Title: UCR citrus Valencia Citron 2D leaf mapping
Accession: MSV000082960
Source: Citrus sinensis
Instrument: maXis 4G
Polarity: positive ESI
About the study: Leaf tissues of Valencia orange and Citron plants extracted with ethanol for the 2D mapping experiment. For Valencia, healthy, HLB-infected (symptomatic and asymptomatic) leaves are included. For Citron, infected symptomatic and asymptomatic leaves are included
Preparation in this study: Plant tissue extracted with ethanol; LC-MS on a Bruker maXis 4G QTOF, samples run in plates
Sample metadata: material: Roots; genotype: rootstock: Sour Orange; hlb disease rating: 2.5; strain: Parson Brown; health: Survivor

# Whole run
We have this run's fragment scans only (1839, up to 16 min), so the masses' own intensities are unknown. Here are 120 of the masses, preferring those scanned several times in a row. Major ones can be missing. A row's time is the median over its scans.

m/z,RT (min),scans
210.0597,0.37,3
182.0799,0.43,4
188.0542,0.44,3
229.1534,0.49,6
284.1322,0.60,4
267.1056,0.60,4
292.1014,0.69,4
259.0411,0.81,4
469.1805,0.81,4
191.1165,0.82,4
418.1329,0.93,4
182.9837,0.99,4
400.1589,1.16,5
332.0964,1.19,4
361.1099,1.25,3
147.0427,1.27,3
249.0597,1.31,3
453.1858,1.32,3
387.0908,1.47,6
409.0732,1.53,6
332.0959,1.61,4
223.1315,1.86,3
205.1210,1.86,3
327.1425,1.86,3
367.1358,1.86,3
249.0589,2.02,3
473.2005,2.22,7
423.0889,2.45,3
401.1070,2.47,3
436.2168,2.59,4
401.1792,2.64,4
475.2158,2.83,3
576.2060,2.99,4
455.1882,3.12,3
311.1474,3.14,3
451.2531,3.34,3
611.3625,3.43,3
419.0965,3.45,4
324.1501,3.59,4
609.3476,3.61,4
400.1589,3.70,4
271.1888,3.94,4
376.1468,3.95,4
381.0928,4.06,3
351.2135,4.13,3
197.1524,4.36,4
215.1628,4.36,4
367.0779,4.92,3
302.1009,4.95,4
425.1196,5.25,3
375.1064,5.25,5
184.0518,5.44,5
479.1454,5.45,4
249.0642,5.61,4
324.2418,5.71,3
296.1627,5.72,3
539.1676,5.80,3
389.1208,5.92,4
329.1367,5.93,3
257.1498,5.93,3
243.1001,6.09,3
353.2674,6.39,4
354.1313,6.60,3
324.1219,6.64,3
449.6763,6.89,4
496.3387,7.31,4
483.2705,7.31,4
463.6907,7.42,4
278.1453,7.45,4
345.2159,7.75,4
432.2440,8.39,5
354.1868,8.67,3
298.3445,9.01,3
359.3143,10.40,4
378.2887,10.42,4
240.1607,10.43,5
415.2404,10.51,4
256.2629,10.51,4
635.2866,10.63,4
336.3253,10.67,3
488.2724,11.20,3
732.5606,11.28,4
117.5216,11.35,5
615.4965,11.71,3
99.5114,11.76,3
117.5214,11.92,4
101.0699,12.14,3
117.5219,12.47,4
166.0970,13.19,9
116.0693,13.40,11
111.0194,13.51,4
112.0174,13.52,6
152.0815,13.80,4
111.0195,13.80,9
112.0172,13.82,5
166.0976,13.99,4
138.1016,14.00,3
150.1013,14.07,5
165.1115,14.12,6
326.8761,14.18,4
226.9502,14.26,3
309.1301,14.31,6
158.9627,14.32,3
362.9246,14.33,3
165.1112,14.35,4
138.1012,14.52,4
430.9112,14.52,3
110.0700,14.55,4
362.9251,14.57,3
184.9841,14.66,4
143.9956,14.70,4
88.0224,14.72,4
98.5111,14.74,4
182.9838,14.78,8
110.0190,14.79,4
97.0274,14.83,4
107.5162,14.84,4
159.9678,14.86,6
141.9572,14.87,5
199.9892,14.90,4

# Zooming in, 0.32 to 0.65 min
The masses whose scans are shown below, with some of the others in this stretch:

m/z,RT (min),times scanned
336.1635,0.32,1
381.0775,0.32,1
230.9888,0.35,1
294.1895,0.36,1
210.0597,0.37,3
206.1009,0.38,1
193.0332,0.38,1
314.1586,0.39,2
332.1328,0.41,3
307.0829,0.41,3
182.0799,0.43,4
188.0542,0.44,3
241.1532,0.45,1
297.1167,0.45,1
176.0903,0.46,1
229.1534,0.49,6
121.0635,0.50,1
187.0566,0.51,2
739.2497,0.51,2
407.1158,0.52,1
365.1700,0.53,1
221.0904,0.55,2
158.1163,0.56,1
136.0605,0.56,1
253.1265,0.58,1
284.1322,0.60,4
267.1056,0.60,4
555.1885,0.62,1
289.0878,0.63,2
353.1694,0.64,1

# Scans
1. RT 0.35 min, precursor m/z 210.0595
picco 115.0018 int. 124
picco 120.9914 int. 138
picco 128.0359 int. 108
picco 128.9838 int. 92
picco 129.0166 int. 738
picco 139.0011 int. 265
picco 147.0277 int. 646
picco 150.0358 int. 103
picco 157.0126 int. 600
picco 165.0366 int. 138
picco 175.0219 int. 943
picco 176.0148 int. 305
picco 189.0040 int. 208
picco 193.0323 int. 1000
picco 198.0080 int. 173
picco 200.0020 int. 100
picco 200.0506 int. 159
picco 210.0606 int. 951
Composition C6H12NO7+; not identified further.
Annotated peaks: 115.0018: C4H3O4+; 129.0166: C5H5O4+; 147.0277: C5H7O5+; 157.0126: C6H5O5+; 165.0366: C5H9O6+; 175.0219: C6H7O6+; 193.0323: C6H9O7+; 210.0606: precursor

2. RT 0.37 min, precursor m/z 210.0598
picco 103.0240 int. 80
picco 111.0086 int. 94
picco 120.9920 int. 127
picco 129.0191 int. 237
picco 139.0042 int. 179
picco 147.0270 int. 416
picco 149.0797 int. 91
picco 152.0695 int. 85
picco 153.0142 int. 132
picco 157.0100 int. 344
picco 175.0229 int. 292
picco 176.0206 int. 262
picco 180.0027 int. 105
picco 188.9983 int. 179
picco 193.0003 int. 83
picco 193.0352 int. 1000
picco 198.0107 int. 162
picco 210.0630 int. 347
Composition C6H12NO7+; not identified further.

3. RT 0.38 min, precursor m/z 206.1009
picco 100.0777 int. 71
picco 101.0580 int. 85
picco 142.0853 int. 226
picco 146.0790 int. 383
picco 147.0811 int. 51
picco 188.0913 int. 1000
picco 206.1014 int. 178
C8H16NO5+; most likely C8H15NO5 as [M+H]+. No structure assigned.
Annotated peaks: 101.0580: C5H9O2+; 142.0853: C7H12NO2+; 146.0790: C6H12NO3+; 188.0913: C8H14NO4+; 206.1014: precursor

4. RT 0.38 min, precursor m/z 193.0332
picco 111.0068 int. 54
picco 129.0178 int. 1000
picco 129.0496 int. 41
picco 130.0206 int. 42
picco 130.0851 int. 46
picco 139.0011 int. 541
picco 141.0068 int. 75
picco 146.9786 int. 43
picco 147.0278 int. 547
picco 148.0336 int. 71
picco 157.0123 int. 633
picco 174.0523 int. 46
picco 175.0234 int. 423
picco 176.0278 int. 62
[M+H]+ of C6H8O7. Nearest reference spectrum Citric acid, O=C(O)CC(O)(CC(=O)O)C(=O)O; the fit is partial, so an isomer is as likely.
Annotated peaks: 111.0068: C5H3O3+; 129.0178: C5H5O4+; 147.0278: C5H7O5+; 157.0123: C6H5O5+; 175.0234: C6H7O6+

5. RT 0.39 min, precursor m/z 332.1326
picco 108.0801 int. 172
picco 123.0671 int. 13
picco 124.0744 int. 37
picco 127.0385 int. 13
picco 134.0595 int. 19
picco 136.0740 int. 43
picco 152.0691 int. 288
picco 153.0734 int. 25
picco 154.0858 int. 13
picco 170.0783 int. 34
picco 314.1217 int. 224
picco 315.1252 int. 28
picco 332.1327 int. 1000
C14H21NO8, [M+H]+: Pyridoxine + O-Hex or an isomer (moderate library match). C1(O)C(CO)OC(OCc2cnc(C)c(O)c2CO)C(O)C1O.
Annotated peaks: 108.0801: C7H10N+; 124.0744: C7H10NO+; 136.0740: C8H10NO+; 152.0691: C8H10NO2+; 170.0783: C8H12NO3+; 314.1217: C14H20NO7+; 332.1327: precursor

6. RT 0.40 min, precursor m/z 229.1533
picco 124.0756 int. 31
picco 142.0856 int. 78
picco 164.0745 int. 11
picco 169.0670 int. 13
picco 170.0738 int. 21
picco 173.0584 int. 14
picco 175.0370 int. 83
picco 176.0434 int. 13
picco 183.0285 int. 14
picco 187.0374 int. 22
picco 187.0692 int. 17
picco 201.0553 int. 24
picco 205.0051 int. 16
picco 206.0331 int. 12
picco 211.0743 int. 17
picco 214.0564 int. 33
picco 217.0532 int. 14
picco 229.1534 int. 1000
Tentative composition C11H21N2O3+. This scan alone may not settle the call.

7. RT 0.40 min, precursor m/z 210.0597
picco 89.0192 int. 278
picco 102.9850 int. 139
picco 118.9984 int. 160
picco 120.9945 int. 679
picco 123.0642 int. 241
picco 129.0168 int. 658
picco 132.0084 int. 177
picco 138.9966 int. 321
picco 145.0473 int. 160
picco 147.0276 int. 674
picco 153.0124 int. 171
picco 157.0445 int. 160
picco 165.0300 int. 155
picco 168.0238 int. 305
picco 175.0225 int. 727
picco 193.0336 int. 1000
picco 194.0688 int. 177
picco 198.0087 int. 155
Elutes with scan 4, and together they fit one molecule, C6H8O7, as [M+H]+ there and [M+NH4]+ here. So this ion is probably C6H12NO7+.

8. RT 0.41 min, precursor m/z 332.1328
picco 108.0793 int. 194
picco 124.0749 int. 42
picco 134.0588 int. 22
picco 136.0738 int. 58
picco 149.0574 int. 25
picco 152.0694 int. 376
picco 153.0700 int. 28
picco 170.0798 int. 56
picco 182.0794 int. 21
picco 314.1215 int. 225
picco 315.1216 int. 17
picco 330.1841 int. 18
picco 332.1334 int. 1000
[M+H]+ of C14H21NO8; a weak lead is Pyridoxine + O-Hex, Cc1ncc(COC2OC(CO)C(O)C(O)C2O)c(CO)c1O or something close to it. Likely class: Pyridines and derivatives.
Annotated peaks: 108.0793: C7H10N+; 124.0749: C7H10NO+; 134.0588: C8H8NO+; 136.0738: C8H10NO+; 149.0574: C9H9O2+; 152.0694: C8H10NO2+; 170.0798: C8H12NO3+; 182.0794: C9H12NO3+; 314.1215: C14H20NO7+; 332.1334: precursor
Possible structures for C14H21NO8 [M+H]+ (probability): 23% Pyridoxine + O-Hex, Cc1ncc(COC2OC(CO)C(O)C(O)C2O)c(CO)c1O; 6% Cc1ncc(COCC2OC(O)C(O)C(O)C2O)c(CO)c1O; 4% Cc1ncc(COC2(CO)OC(CO)C(O)C2O)c(CO)c1O; 67% something else

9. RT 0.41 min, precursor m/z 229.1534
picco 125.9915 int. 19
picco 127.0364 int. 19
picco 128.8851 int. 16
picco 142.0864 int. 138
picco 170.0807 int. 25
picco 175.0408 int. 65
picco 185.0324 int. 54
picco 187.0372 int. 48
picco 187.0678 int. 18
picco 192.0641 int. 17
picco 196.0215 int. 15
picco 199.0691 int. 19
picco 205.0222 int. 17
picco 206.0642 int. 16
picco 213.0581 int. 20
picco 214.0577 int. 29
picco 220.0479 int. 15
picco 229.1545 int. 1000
Tentative composition C11H21N2O3+. This scan alone may not settle the call.

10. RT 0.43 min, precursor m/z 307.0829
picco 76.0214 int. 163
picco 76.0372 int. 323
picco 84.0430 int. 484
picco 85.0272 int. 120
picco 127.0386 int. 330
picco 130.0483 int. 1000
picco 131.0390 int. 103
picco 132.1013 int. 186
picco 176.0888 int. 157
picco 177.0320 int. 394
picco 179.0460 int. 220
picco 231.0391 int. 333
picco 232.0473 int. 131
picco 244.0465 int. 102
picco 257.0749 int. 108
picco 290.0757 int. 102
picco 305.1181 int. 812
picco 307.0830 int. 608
Low-mass fragments fit 76.0372 C2H6NO2+. No confident formula. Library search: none.

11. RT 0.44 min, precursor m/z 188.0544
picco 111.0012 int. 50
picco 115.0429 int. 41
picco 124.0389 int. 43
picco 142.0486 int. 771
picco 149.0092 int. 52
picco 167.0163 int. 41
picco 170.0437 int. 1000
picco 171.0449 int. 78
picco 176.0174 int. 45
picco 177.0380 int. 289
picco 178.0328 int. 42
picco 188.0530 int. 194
Composition C7H10NO5+; not identified further. This scan alone may not settle the call.
Annotated peaks: 124.0389: C6H6NO2+; 142.0486: C6H8NO3+; 170.0437: C7H8NO4+; 188.0530: precursor
Possible structures for C7H9NO5 [M+H]+ (probability): 22% Macpca, O=C(O)CC(=O)NC1(C(=O)O)CC1; 78% something else

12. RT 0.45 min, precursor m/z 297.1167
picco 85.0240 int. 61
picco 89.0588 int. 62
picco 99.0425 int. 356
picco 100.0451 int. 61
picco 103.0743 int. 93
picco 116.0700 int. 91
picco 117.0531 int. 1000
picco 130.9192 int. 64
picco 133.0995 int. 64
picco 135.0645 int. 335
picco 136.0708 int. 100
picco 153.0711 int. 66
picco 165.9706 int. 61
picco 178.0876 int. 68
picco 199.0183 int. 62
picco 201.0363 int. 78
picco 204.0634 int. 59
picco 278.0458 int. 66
Composition C11H21O9+; not identified further.
Annotated peaks: 89.0588: C4H9O2+; 99.0425: C5H7O2+; 103.0743: C5H11O2+; 117.0531: C5H9O3+; 133.0995: C10H13+; 135.0645: C5H11O4+; 201.0363: C8H9O6+

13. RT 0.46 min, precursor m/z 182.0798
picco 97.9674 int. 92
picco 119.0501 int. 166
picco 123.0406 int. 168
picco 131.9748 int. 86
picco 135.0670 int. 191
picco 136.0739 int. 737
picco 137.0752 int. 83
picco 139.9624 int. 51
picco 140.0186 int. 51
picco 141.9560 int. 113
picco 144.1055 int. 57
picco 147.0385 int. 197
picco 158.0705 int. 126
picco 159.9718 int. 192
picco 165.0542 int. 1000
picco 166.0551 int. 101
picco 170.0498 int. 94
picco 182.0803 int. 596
C9H12NO3+; most likely C9H11NO3 as [M+H]+. No structure assigned. This scan alone may not settle the call.
Annotated peaks: 136.0739: C8H10NO+; 165.0542: C9H9O3+; 182.0803: precursor
Possible structures for C9H11NO3 [M+H]+ (probability): 31% Tyrosine, NC(Cc1ccc(O)cc1)C(=O)O; 6% o-Tyrosine, NC(Cc1ccccc1O)C(=O)O; 3% 3-Hydroxyphenylalanine, NC(Cc1cccc(O)c1)C(=O)O; 60% something else

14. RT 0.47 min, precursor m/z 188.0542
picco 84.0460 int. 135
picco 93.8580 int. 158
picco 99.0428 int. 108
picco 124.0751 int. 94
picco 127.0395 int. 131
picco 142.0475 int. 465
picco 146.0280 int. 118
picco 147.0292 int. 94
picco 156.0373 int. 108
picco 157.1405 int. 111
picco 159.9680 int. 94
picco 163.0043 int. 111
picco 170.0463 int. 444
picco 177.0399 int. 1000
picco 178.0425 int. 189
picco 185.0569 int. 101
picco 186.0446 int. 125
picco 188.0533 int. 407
Composition C7H10NO5+; not identified further. This scan alone may not settle the call. Some main peaks are unassigned, so the spectrum may be mixed.

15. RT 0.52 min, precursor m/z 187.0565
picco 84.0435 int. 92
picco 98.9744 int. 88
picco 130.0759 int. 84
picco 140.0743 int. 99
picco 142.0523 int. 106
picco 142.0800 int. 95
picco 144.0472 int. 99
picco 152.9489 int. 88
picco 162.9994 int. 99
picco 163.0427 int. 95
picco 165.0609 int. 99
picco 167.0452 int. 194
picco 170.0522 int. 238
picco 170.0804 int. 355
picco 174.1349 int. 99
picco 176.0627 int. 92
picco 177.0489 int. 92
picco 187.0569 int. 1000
Low-mass fragments fit 84.0435 C4H6NO+. Commonly read as 84.0435 (glutamate or glutamine fragment), though other structures fit. No confident formula. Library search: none.

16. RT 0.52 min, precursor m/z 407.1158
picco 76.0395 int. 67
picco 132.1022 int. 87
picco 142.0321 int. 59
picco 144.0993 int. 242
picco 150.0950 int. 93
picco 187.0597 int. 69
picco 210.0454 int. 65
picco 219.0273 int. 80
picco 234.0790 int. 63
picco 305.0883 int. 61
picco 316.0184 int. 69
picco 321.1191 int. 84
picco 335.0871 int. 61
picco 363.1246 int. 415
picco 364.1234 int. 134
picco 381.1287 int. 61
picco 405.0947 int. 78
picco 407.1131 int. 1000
Neutral losses: CO2 to 363.1246. Low-mass fragments fit 132.1022 C6H14NO2+, 76.0395 C2H6NO2+. No confident formula. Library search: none.

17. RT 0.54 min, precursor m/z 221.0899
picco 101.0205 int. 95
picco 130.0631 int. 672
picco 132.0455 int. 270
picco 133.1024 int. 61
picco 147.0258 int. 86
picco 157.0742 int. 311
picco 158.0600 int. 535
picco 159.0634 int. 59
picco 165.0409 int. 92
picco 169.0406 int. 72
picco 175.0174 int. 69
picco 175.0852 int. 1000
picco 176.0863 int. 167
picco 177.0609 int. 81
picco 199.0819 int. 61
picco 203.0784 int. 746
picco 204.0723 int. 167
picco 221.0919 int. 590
C11H13N2O3+; most likely C11H12N2O3 as [M+H]+. No structure assigned.
Annotated peaks: 130.0631: C9H8N+; 157.0742: C10H9N2+; 158.0600: C10H8NO+; 175.0852: C10H11N2O+; 203.0784: C11H11N2O2+; 221.0919: precursor
Possible structures for C11H12N2O3 [M+H]+ (probability): 38% Oxindolylalanine, NC(CC1C(=O)Nc2ccccc21)C(=O)O; 6% 2-amino-3-(3-hydroxyindol-3-yl)propanoic acid, NC(CC1(O)C=Nc2ccccc21)C(=O)O; 4% O=CC1CC2(O)c3ccccc3NC2(O)N1; 52% something else

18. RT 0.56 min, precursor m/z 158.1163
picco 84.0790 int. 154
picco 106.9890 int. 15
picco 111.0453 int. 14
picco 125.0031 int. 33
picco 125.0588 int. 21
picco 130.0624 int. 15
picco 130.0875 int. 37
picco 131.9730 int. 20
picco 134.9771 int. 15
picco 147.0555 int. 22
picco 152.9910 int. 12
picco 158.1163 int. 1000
Composition C8H16NO2+; not identified further.
Annotated peaks: 84.0790: C5H10N+; 158.1163: precursor

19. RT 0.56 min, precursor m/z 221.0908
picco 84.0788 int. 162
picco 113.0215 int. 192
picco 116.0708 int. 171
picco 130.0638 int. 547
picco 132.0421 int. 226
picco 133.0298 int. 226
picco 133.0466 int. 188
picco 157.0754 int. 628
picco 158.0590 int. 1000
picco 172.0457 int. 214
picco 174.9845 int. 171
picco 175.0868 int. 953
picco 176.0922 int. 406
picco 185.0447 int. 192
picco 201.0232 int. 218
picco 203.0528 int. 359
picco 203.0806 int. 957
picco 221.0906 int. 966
C11H13N2O3+; most likely C11H12N2O3 as [M+H]+. No structure assigned.
Annotated peaks: 84.0788: C5H10N+; 113.0215: C5H5O3+; 116.0708: C5H10NO2+; 130.0638: C9H8N+; 132.0421: C8H6NO+; 157.0754: C10H9N2+; 158.0590: C10H8NO+; 203.0806: C11H11N2O2+; 221.0906: precursor

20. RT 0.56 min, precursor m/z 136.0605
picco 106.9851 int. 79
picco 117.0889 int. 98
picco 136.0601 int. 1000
Composition C5H6N5+; not identified further. This scan alone may not settle the call.

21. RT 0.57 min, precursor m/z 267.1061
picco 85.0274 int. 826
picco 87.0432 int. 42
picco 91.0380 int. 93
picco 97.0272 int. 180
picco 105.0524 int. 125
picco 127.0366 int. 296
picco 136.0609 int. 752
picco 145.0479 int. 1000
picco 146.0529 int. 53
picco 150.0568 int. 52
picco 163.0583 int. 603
Tentative composition C10H19O8+.
Annotated peaks: 85.0274: C4H5O2+; 87.0432: C4H7O2+; 91.0380: C3H7O3+; 97.0272: C5H5O2+; 105.0524: C4H9O3+; 127.0366: C6H7O3+; 145.0479: C6H9O4+; 163.0583: C6H11O5+

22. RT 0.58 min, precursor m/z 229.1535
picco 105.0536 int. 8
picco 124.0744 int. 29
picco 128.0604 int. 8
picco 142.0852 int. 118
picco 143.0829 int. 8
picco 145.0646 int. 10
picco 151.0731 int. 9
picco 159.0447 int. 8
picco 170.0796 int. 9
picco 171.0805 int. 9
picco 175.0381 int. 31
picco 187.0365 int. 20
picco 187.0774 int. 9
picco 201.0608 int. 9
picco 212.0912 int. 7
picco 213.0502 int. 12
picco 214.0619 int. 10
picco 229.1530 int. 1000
Tentative composition C11H21N2O3+.
Annotated peaks: 105.0536: C4H9O3+; 124.0744: C7H10NO+; 142.0852: C7H12NO2+; 151.0731: C9H11O2+; 170.0796: C8H12NO3+; 229.1530: precursor

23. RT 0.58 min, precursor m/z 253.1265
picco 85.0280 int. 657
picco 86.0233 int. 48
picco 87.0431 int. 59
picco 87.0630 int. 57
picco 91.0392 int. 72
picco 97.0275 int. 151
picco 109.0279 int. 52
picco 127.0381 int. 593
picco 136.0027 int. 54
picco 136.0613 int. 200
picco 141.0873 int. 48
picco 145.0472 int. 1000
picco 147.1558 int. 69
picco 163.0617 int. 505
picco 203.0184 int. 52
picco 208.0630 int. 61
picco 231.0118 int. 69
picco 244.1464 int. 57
Low-mass fragments fit 87.0431 C4H7O2+, 85.0280 C4H5O2+. No confident formula. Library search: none.

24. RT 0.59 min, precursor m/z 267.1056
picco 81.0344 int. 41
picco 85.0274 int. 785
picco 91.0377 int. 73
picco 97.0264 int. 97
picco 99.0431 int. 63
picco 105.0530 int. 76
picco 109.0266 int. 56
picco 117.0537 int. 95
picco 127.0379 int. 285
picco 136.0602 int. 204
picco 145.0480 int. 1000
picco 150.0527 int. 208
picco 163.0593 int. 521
Tentative composition C10H19O8+.
Annotated peaks: 85.0274: C4H5O2+; 91.0377: C3H7O3+; 97.0264: C5H5O2+; 99.0431: C5H7O2+; 105.0530: C4H9O3+; 109.0266: C6H5O2+; 117.0537: C5H9O3+; 127.0379: C6H7O3+; 145.0480: C6H9O4+; 163.0593: C6H11O5+

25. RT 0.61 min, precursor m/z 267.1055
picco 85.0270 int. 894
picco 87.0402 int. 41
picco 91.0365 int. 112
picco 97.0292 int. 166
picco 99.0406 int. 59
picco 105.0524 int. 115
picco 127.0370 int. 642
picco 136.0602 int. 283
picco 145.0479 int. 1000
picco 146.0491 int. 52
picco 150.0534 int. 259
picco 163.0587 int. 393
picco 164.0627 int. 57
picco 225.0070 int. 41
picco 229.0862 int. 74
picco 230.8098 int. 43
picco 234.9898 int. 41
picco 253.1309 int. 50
Tentative composition C10H19O8+. This scan alone may not settle the call.
Annotated peaks: 85.0270: C4H5O2+; 105.0524: C4H9O3+; 127.0370: C6H7O3+; 145.0479: C6H9O4+; 163.0587: C6H11O5+

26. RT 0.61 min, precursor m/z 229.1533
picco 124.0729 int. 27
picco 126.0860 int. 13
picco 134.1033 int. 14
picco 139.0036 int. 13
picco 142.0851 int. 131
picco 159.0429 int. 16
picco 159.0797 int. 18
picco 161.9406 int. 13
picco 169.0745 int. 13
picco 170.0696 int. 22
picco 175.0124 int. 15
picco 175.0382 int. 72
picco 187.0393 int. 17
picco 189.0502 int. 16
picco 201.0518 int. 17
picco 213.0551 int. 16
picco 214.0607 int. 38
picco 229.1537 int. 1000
Tentative composition C11H21N2O3+. This scan alone may not settle the call.

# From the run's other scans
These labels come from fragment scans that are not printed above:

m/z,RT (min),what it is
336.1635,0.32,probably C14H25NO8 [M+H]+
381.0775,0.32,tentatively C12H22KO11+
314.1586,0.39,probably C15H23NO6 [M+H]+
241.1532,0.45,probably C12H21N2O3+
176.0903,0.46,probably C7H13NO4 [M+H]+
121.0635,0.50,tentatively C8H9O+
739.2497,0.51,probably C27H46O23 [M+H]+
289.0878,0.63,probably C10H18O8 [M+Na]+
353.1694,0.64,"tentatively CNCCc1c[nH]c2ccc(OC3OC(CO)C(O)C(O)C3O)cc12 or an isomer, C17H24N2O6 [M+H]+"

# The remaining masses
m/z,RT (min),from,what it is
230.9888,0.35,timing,probably [M+K]+ of the molecule that gives 193.0332 (tentatively Citric acid or an isomer)
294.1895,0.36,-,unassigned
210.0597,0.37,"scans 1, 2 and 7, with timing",probably [M+NH4]+ of the molecule that gives 193.0332 (tentatively Citric acid or an isomer)
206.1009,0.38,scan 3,probably C8H15NO5 [M+H]+
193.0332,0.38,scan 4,"tentatively Citric acid or an isomer, C6H8O7 [M+H]+"
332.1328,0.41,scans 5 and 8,"tentatively Pyridoxine + O-Hex or an isomer, C14H21NO8 [M+H]+"
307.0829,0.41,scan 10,unassigned
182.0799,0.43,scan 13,probably C9H11NO3 [M+H]+
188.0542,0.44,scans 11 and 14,probably C7H10NO5+
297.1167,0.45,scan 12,C11H21O9+
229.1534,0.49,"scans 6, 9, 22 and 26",tentatively C11H21N2O3+
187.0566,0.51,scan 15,unassigned
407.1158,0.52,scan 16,unassigned
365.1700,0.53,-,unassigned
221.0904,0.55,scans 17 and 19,probably C11H12N2O3 [M+H]+
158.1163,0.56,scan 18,C8H16NO2+
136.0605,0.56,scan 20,probably C5H6N5+
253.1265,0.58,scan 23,unassigned
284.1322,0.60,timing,probably [M+NH4]+ of the molecule that gives 289.0878 (C10H18O8)
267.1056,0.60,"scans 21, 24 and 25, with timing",probably [M+H]+ of the molecule that gives 289.0878 (C10H18O8)
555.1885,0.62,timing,probably [2M+Na]+ of the molecule that gives 289.0878 (C10H18O8)

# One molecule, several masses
- At 0.38 min, 3 masses probably come from one molecule, tentatively Citric acid or an isomer (C6H8O7): 193.0332 [M+H]+, 210.0597 [M+NH4]+ and 230.9888 [M+K]+.
- At 0.63 min, 4 masses probably come from one molecule, C10H18O8: 289.0878 [M+Na]+, 267.1056 [M+H]+, 284.1322 [M+NH4]+ and 555.1885 [2M+Na]+.